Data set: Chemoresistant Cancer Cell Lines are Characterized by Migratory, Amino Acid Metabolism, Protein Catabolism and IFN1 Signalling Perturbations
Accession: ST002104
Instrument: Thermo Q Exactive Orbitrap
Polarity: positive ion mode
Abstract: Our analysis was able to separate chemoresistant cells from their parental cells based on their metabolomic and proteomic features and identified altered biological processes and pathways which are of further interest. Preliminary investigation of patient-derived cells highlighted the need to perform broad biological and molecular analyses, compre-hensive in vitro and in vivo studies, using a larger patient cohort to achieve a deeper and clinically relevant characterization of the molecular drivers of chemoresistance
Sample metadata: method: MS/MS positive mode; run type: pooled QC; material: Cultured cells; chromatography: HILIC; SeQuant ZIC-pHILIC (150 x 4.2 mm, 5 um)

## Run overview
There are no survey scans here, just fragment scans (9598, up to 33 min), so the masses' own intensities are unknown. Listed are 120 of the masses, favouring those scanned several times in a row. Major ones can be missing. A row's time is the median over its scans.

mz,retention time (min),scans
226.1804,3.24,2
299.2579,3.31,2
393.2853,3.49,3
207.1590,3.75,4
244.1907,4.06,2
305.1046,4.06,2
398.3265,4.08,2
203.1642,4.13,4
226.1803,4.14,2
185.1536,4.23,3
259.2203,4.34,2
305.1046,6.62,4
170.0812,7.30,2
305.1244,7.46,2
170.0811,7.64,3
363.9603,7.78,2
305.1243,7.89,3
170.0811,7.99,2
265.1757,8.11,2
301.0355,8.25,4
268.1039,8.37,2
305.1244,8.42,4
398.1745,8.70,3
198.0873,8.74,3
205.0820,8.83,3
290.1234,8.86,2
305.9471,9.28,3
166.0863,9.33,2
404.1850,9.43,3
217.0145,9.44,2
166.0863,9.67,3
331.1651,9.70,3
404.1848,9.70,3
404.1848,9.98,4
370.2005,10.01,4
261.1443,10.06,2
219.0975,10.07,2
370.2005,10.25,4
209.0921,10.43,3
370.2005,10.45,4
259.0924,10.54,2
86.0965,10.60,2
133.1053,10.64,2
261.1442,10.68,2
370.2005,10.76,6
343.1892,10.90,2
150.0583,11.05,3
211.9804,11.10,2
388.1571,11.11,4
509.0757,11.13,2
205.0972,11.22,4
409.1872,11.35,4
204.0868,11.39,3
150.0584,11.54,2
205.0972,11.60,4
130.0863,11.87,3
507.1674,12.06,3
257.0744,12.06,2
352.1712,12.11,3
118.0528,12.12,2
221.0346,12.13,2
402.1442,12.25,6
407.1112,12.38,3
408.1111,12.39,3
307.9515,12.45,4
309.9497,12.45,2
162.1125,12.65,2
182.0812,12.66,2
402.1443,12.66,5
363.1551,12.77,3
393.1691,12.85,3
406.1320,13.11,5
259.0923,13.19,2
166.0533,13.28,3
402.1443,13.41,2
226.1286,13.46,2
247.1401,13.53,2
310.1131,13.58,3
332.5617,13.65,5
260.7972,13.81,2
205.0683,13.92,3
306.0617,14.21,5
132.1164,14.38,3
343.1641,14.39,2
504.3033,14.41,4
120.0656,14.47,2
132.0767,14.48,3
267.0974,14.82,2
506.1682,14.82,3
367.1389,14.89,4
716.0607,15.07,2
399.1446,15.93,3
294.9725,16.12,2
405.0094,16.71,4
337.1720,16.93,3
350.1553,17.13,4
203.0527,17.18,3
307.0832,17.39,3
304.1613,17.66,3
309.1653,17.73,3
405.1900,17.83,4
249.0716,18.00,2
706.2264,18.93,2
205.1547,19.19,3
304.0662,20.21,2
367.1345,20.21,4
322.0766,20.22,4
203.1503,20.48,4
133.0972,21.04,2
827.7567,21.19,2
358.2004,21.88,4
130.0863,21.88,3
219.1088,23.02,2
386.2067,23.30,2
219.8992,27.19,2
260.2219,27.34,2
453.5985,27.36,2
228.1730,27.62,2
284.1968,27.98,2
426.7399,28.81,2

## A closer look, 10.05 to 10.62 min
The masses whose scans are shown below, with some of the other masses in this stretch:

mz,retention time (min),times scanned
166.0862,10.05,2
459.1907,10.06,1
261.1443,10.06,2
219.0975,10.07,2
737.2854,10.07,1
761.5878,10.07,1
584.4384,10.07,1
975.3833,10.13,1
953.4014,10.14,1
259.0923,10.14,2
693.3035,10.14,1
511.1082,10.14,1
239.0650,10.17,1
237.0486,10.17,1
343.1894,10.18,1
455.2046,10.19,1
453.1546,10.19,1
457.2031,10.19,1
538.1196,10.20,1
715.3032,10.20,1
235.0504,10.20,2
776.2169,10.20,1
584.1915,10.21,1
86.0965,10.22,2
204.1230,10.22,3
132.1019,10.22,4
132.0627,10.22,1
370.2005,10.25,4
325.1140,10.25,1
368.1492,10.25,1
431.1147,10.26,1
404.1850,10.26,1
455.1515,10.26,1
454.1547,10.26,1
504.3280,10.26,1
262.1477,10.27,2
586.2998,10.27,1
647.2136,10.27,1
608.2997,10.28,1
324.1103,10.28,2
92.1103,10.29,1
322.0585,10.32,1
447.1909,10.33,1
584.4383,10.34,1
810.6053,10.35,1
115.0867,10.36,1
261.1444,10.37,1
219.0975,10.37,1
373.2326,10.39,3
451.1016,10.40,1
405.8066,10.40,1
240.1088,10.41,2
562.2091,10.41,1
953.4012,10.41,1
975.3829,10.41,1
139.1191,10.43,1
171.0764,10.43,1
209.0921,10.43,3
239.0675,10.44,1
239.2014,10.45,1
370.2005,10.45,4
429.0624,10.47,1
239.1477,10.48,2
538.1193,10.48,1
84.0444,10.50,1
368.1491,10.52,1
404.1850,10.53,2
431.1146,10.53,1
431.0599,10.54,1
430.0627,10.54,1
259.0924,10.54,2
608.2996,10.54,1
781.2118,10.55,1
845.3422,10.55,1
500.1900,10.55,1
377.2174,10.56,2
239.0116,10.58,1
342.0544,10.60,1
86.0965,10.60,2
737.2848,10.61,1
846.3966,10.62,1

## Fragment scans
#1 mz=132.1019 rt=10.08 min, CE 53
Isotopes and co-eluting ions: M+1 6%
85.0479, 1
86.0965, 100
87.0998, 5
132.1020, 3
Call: Likely formula C6H13NO2 ([M+H]+, ion C6H14NO2+). Likely class: Carboxylic acids and derivatives.
Candidates for C6H13NO2 [M+H]+, with the chance of each: Isoleucine, CCC(C)C(N)C(=O)O (0.27) | Leucine, CC(C)CC(N)C(=O)O (0.05) | other (0.68)
Peak formulas, by exact mass: 86.0965 = C5H12N+ (CH2O2 lost) | 132.1020 = C6H14NO2+ precursor

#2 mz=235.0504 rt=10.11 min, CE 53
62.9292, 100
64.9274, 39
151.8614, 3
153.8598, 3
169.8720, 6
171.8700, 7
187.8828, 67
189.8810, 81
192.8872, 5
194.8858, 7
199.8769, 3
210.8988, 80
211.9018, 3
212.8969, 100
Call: Likely inorganic or metal-containing ion. The spectrum may be mixed.

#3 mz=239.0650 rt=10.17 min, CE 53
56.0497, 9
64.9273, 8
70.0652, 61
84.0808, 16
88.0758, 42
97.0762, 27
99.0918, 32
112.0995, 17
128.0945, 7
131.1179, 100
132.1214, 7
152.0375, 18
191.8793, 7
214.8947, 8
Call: Low-mass fragments fit 99.0918 C5H11N2+, 97.0762 C5H9N2+, 88.0758 C4H10NO+, 84.0808 C5H10N+, 70.0652 C4H8N+, 56.0497 C3H6N+. Often a marker: 84.0808 (lysine or pipecolate immonium), 70.0652 (proline immonium); isomers are possible. The spectrum may be mixed.

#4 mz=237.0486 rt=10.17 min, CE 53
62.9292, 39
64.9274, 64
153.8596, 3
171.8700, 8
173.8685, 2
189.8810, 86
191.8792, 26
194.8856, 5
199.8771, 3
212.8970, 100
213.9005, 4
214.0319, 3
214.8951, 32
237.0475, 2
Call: Likely inorganic or metal-containing ion. The spectrum may be mixed.

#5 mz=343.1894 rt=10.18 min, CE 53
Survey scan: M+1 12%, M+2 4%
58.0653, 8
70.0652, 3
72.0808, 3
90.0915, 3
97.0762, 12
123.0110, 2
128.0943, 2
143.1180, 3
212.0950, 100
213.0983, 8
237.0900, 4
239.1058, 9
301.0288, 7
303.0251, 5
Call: Ranked ion formulas (unconfirmed): C15H28N4O3P+, score 0.20. Low-mass fragments fit 97.0762 C5H9N2+, 58.0653 C3H8N+.

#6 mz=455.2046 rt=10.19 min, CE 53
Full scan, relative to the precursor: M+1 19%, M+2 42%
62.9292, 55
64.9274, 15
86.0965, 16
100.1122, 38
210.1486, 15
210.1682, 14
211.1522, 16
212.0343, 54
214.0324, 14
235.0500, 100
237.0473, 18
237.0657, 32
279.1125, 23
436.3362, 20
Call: Low-mass fragments fit 100.1122 C6H14N+, 86.0965 C5H12N+. Often a marker: 86.0965 (leucine or isoleucine immonium); isomers are possible.

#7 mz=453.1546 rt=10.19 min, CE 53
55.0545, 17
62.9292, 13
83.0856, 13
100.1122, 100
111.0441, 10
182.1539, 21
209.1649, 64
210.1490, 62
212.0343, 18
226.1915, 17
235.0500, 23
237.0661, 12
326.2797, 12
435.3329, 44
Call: Low-mass fragments fit 111.0441 C6H7O2+, 100.1122 C6H14N+, 83.0856 C6H11+, 55.0545 C4H7+. The spectrum may be mixed.

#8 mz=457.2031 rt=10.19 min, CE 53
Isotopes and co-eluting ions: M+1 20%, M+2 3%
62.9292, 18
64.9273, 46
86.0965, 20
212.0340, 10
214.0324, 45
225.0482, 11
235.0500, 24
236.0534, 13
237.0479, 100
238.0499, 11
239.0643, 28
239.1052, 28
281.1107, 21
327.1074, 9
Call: Low-mass fragments fit 86.0965 C5H12N+. Often a marker: 86.0965 (leucine or isoleucine immonium); isomers are possible.

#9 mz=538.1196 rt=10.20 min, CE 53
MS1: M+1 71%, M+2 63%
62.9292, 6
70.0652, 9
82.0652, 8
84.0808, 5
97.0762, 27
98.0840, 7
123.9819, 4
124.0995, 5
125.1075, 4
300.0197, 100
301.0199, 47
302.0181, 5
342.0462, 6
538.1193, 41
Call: Low-mass fragments fit 97.0762 C5H9N2+, 82.0652 C5H8N+, 70.0652 C4H8N+.

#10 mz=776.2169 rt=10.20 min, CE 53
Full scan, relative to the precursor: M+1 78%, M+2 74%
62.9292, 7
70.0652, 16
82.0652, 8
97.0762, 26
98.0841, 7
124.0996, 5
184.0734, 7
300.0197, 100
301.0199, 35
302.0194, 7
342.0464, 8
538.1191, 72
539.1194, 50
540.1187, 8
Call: Low-mass fragments fit 97.0762 C5H9N2+, 82.0652 C5H8N+, 70.0652 C4H8N+. Often a marker: 70.0652 (proline immonium); isomers are possible.

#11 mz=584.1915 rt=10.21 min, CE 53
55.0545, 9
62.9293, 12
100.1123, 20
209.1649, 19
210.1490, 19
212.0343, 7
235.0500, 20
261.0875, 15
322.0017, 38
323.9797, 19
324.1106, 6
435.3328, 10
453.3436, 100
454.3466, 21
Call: Low-mass fragments fit 100.1123 C6H14N+, 55.0545 C4H7+. The spectrum may be mixed.

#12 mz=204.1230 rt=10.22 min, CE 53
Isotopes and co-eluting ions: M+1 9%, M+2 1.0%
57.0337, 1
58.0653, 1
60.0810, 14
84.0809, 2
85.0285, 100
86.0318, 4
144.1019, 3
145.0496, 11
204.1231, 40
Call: Putatively Acetylcarnitine (C9H18NO4, [M]+): OC(=O)CC(C[N+](C)(C)C)OC(C)=O In shorthand, CAR 2:0. Regioisomers cannot be ruled out by MS2. (Lipids and lipid-like molecules > Fatty Acyls).
Peak formulas, by exact mass: 60.0810 = C3H10N+ protonated trimethylamine | 85.0285 = C4H5O2+ acylcarnitine marker | 144.1019 = C7H14NO2+ (C2H4O2 lost) | 145.0496 = C6H9O4+ (piece *CC(CC(=O)O)OC(C)=O) | 204.1231 = C9H18NO4+ precursor

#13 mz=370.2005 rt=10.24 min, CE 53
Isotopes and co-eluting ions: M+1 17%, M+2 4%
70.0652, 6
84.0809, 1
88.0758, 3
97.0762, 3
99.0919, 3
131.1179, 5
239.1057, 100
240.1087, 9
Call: Ranked ion formulas (unconfirmed): C16H29N5O3P+, score 0.22. Low-mass fragments fit 131.1179 C6H15N2O+, 70.0652 C4H8N+.

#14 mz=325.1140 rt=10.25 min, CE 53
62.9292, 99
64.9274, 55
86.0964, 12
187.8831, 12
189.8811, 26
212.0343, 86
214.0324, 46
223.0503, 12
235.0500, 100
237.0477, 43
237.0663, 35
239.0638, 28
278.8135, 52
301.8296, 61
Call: Likely metal adduct ion. The spectrum may be mixed.

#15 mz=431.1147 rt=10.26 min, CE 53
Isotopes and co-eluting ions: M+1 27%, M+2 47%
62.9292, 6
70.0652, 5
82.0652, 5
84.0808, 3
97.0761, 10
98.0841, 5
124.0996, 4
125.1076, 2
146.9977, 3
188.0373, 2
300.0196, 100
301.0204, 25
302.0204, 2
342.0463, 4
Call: Low-mass fragments fit 97.0761 C5H9N2+, 82.0652 C5H8N+, 70.0652 C4H8N+.

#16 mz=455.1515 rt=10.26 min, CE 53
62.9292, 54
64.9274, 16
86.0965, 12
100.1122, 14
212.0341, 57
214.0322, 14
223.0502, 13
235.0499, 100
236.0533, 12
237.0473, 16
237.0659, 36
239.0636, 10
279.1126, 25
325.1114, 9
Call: Low-mass fragments fit 100.1122 C6H14N+, 86.0965 C5H12N+. The spectrum may be mixed.

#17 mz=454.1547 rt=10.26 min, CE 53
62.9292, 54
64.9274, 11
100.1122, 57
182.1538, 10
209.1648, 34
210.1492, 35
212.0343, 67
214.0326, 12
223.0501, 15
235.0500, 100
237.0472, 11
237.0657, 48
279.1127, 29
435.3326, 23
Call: Low-mass fragments fit 100.1122 C6H14N+. The spectrum may be mixed.

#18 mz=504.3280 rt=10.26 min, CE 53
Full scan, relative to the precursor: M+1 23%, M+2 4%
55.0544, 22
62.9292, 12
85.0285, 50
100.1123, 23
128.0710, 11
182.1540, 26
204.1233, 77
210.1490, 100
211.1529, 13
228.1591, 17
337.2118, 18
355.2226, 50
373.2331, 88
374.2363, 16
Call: Ranked ion formulas (unconfirmed): C24H46N3O8+, score 0.38. Low-mass fragments fit 128.0710 C6H10NO2+, 100.1123 C6H14N+, 85.0285 C4H5O2+, 55.0544 C4H7+.

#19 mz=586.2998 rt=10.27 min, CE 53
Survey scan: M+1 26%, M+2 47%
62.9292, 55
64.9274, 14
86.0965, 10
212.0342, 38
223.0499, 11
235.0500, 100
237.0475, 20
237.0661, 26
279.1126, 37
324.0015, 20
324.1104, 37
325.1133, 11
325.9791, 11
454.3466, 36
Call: Low-mass fragments fit 86.0965 C5H12N+.

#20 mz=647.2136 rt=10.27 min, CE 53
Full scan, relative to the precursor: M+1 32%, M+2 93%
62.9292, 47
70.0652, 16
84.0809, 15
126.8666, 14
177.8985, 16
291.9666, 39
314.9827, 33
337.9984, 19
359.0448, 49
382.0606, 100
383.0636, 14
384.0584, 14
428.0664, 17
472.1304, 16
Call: Low-mass fragments fit 84.0809 C5H10N+, 70.0652 C4H8N+. Often a marker: 84.0809 (lysine or pipecolate immonium), 70.0652 (proline immonium); isomers are possible.

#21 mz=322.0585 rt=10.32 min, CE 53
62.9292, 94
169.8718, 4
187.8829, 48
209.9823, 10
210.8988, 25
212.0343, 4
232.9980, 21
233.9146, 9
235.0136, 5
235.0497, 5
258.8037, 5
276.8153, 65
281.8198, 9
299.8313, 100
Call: Likely inorganic or metal-containing ion. The spectrum may be mixed.

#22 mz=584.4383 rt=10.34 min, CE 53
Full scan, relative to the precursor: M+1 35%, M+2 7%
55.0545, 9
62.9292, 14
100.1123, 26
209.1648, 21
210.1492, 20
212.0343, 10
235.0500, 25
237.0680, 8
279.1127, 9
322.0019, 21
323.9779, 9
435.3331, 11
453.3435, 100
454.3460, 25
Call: Low-mass fragments fit 100.1123 C6H14N+, 55.0545 C4H7+.

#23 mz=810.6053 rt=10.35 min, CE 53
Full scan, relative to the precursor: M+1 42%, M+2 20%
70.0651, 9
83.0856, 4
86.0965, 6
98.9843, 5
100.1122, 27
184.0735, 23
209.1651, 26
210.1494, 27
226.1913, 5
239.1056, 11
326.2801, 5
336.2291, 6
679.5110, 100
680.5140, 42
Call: Low-mass fragments fit 100.1122 C6H14N+, 86.0965 C5H12N+, 70.0651 C4H8N+.

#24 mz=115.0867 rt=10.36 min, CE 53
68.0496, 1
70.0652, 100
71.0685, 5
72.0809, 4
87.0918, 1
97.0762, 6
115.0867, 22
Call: The ion is C5H11N2O+. Likely class: Carboxylic acids and derivatives.
Candidates, with the chance of each: 3-aminopiperidin-2-one, NC1CCCNC1=O as [M+H]+ (0.18) | Ornithine, NCCCC(N)C(=O)O as [M+H-H2O]+ (0.18) | prolinamide, NC(=O)C1CCCN1 as [M+H]+ (0.07) | other (0.57)
Peak formulas, by exact mass: 70.0652 = C4H8N+ (CH3NO lost) | 97.0762 = C5H9N2+ (H2O lost) | 115.0867 = C5H11N2O+ precursor

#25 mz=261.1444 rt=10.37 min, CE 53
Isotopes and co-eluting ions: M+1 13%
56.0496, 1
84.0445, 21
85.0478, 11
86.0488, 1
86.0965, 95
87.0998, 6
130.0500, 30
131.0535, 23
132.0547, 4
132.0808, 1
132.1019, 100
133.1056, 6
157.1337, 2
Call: The ion is C11H21N2O5+. Likely class: Carboxylic acids and derivatives.
Peak formulas, by exact mass: 84.0445 = C4H6NO+ (C7H15NO4 lost) | 86.0965 = C5H12N+ (C6H9NO5 lost) | 130.0500 = C5H8NO3+ (C6H13NO2 lost) | 132.1019 = C6H14NO2+ (C5H7NO3 lost)

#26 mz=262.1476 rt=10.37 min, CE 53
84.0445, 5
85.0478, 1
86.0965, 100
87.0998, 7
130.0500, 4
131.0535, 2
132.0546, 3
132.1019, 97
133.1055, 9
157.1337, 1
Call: Likely formula C11H20N2O5 ([M+H]+, ion C11H21N2O5+). Likely class: Carboxylic acids and derivatives. What was isolated is the M+1 isotope of that ion.

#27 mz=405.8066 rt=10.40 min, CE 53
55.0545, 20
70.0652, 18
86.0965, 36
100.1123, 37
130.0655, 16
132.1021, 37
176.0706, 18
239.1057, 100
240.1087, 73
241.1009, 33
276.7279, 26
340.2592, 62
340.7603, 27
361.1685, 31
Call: Low-mass fragments fit 132.1021 C6H14NO2+, 130.0655 C9H8N+, 100.1123 C6H14N+, 86.0965 C5H12N+, 70.0652 C4H8N+, 55.0545 C4H7+. Often a marker: 130.0655 (indole methylene), 86.0965 (leucine or isoleucine immonium), 70.0652 (proline immonium); isomers are possible. The spectrum may be mixed.

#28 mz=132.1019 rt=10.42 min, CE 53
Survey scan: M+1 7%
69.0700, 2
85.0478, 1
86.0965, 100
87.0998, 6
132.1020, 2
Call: The ion is C6H14NO2+. Likely class: Carboxylic acids and derivatives. Possibly formed in the source.
Peak formulas, by exact mass: 86.0965 = C5H12N+ (CH2O2 lost) | 132.1020 = C6H14NO2+ precursor

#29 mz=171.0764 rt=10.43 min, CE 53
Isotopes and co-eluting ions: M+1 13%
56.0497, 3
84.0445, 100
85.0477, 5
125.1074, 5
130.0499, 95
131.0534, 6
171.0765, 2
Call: The ion is C7H11N2O3+.
Peak formulas, by exact mass: 84.0445 = C4H6NO+ (C3H5NO2 lost) | 130.0499 = C5H8NO3+ (C2H3N lost) | 171.0765 = C7H11N2O3+ precursor

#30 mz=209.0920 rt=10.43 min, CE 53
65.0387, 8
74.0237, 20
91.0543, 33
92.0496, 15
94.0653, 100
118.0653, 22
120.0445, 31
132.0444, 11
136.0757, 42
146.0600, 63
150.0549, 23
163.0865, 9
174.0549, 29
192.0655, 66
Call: [M+H]+, C10H12N2O3, C(C(=O)c1ccccc1N)C(N)C(=O)O, Kynurenine [level 2]. Class: Organic oxygen compounds > Organooxygen compounds.
Peak formulas, by exact mass: 65.0387 = C5H5+ (C5H8N2O3 lost) | 74.0237 = C2H4NO2+ (C8H9NO lost) | 91.0543 = C7H7+ (C3H6N2O3 lost) | 92.0496 = C6H6N+ (piece *c1ccccc1N) | 94.0653 = C6H8N+ (piece *c1ccccc1N) | 118.0653 = C8H8N+ (C2H5NO3 lost) | 120.0445 = C7H6NO+ (piece *C(=O)c1ccccc1N) | 132.0444 = C8H6NO+ (C2H7NO2 lost) | 136.0757 = C8H10NO+ (piece *CC(=O)c1ccccc1N) | 146.0600 = C9H8NO+ (CH5NO2 lost) | 150.0549 = C8H8NO2+ (C2H5NO lost) | 163.0865 = C9H11N2O+ (CH2O2 lost) | 174.0549 = C10H8NO2+ (H2O + NH3 lost) | 192.0655 = C10H10NO3+ (NH3 lost)

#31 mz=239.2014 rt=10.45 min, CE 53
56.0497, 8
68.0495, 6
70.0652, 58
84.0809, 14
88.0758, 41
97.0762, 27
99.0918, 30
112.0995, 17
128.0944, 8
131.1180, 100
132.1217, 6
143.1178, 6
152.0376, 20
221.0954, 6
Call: Not annotated. The spectrum may be mixed.

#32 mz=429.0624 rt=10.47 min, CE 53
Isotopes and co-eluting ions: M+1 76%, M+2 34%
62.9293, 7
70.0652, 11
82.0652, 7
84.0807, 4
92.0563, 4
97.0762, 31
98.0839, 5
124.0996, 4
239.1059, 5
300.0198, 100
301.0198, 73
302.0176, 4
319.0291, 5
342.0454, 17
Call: Precursor loses C5H7NO3 to 300.0198. Low-mass fragments fit 97.0762 C5H9N2+, 82.0652 C5H8N+, 70.0652 C4H8N+.

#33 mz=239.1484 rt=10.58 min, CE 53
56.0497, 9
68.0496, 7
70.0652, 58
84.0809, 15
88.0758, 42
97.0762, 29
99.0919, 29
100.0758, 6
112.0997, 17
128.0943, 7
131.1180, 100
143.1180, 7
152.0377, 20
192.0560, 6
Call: Low-mass fragments fit 143.1180 C7H15N2O+, 131.1180 C6H15N2O+, 100.0758 C5H10NO+, 99.0919 C5H11N2+, 97.0762 C5H9N2+, 88.0758 C4H10NO+, 84.0809 C5H10N+, 70.0652 C4H8N+, 68.0496 C4H6N+, 56.0497 C3H6N+. Often a marker: 70.0652 (proline immonium); isomers are possible. The spectrum may be mixed.

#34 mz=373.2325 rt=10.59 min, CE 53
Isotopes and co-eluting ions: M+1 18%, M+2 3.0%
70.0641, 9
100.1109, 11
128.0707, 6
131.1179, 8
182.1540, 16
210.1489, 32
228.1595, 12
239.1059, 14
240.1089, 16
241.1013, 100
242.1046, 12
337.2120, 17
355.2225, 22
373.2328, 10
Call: Precursor loses H2O to 355.2225, 2 H2O to 337.2120. Low-mass fragments fit 131.1179 C6H15N2O+, 128.0707 C6H10NO2+.

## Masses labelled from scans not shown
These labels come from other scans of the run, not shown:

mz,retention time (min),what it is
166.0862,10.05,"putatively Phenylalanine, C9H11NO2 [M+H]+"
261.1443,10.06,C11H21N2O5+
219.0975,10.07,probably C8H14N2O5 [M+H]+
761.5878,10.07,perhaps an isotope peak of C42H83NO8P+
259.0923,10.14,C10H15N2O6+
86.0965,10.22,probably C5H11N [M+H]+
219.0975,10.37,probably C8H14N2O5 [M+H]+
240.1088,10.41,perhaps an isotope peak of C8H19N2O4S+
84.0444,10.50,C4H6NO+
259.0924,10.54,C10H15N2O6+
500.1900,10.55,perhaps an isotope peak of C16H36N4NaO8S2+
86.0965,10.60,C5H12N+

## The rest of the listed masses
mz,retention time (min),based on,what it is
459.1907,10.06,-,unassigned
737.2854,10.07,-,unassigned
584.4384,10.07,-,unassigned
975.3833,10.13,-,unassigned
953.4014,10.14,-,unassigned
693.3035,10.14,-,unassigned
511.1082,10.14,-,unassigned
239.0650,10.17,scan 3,unassigned
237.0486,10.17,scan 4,probably an inorganic or metal-containing ion
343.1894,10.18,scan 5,unassigned
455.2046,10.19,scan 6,unassigned
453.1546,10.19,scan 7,unassigned
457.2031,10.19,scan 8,unassigned
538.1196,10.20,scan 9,unassigned
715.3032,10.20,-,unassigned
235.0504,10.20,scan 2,probably an inorganic or metal-containing ion
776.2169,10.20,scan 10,unassigned
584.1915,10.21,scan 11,unassigned
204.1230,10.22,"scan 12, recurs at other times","putatively Acetylcarnitine, C9H18NO4 [M]+ (perhaps background, or a peak's tail)"
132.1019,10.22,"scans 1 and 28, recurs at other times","probably C6H13NO2 [M+H]+ (perhaps background, or a peak's tail)"
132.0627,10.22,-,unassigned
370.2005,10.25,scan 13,unassigned
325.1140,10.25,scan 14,probably a metal adduct ion
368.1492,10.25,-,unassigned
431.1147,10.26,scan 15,unassigned
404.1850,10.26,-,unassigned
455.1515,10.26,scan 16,unassigned
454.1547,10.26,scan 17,unassigned
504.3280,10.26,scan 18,unassigned
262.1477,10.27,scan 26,perhaps an isotope peak of C11H21N2O5+
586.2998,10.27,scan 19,unassigned
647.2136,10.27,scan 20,unassigned
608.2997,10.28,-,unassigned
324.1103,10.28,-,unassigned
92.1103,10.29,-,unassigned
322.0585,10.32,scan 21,probably an inorganic or metal-containing ion
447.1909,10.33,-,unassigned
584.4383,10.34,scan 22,unassigned
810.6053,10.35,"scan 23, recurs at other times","unassigned (perhaps background, or a peak's tail)"
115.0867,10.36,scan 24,C5H11N2O+
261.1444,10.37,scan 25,C11H21N2O5+
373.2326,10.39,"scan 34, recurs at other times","unassigned (perhaps background, or a peak's tail)"
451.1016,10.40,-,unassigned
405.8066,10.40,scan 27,unassigned
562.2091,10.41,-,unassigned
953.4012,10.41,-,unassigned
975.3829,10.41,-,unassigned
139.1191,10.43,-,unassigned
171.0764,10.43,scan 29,C7H11N2O3+
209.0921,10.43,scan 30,"putatively Kynurenine, C10H12N2O3 [M+H]+"
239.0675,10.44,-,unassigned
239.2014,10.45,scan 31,unassigned
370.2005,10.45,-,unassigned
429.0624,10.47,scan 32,unassigned
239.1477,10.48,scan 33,unassigned
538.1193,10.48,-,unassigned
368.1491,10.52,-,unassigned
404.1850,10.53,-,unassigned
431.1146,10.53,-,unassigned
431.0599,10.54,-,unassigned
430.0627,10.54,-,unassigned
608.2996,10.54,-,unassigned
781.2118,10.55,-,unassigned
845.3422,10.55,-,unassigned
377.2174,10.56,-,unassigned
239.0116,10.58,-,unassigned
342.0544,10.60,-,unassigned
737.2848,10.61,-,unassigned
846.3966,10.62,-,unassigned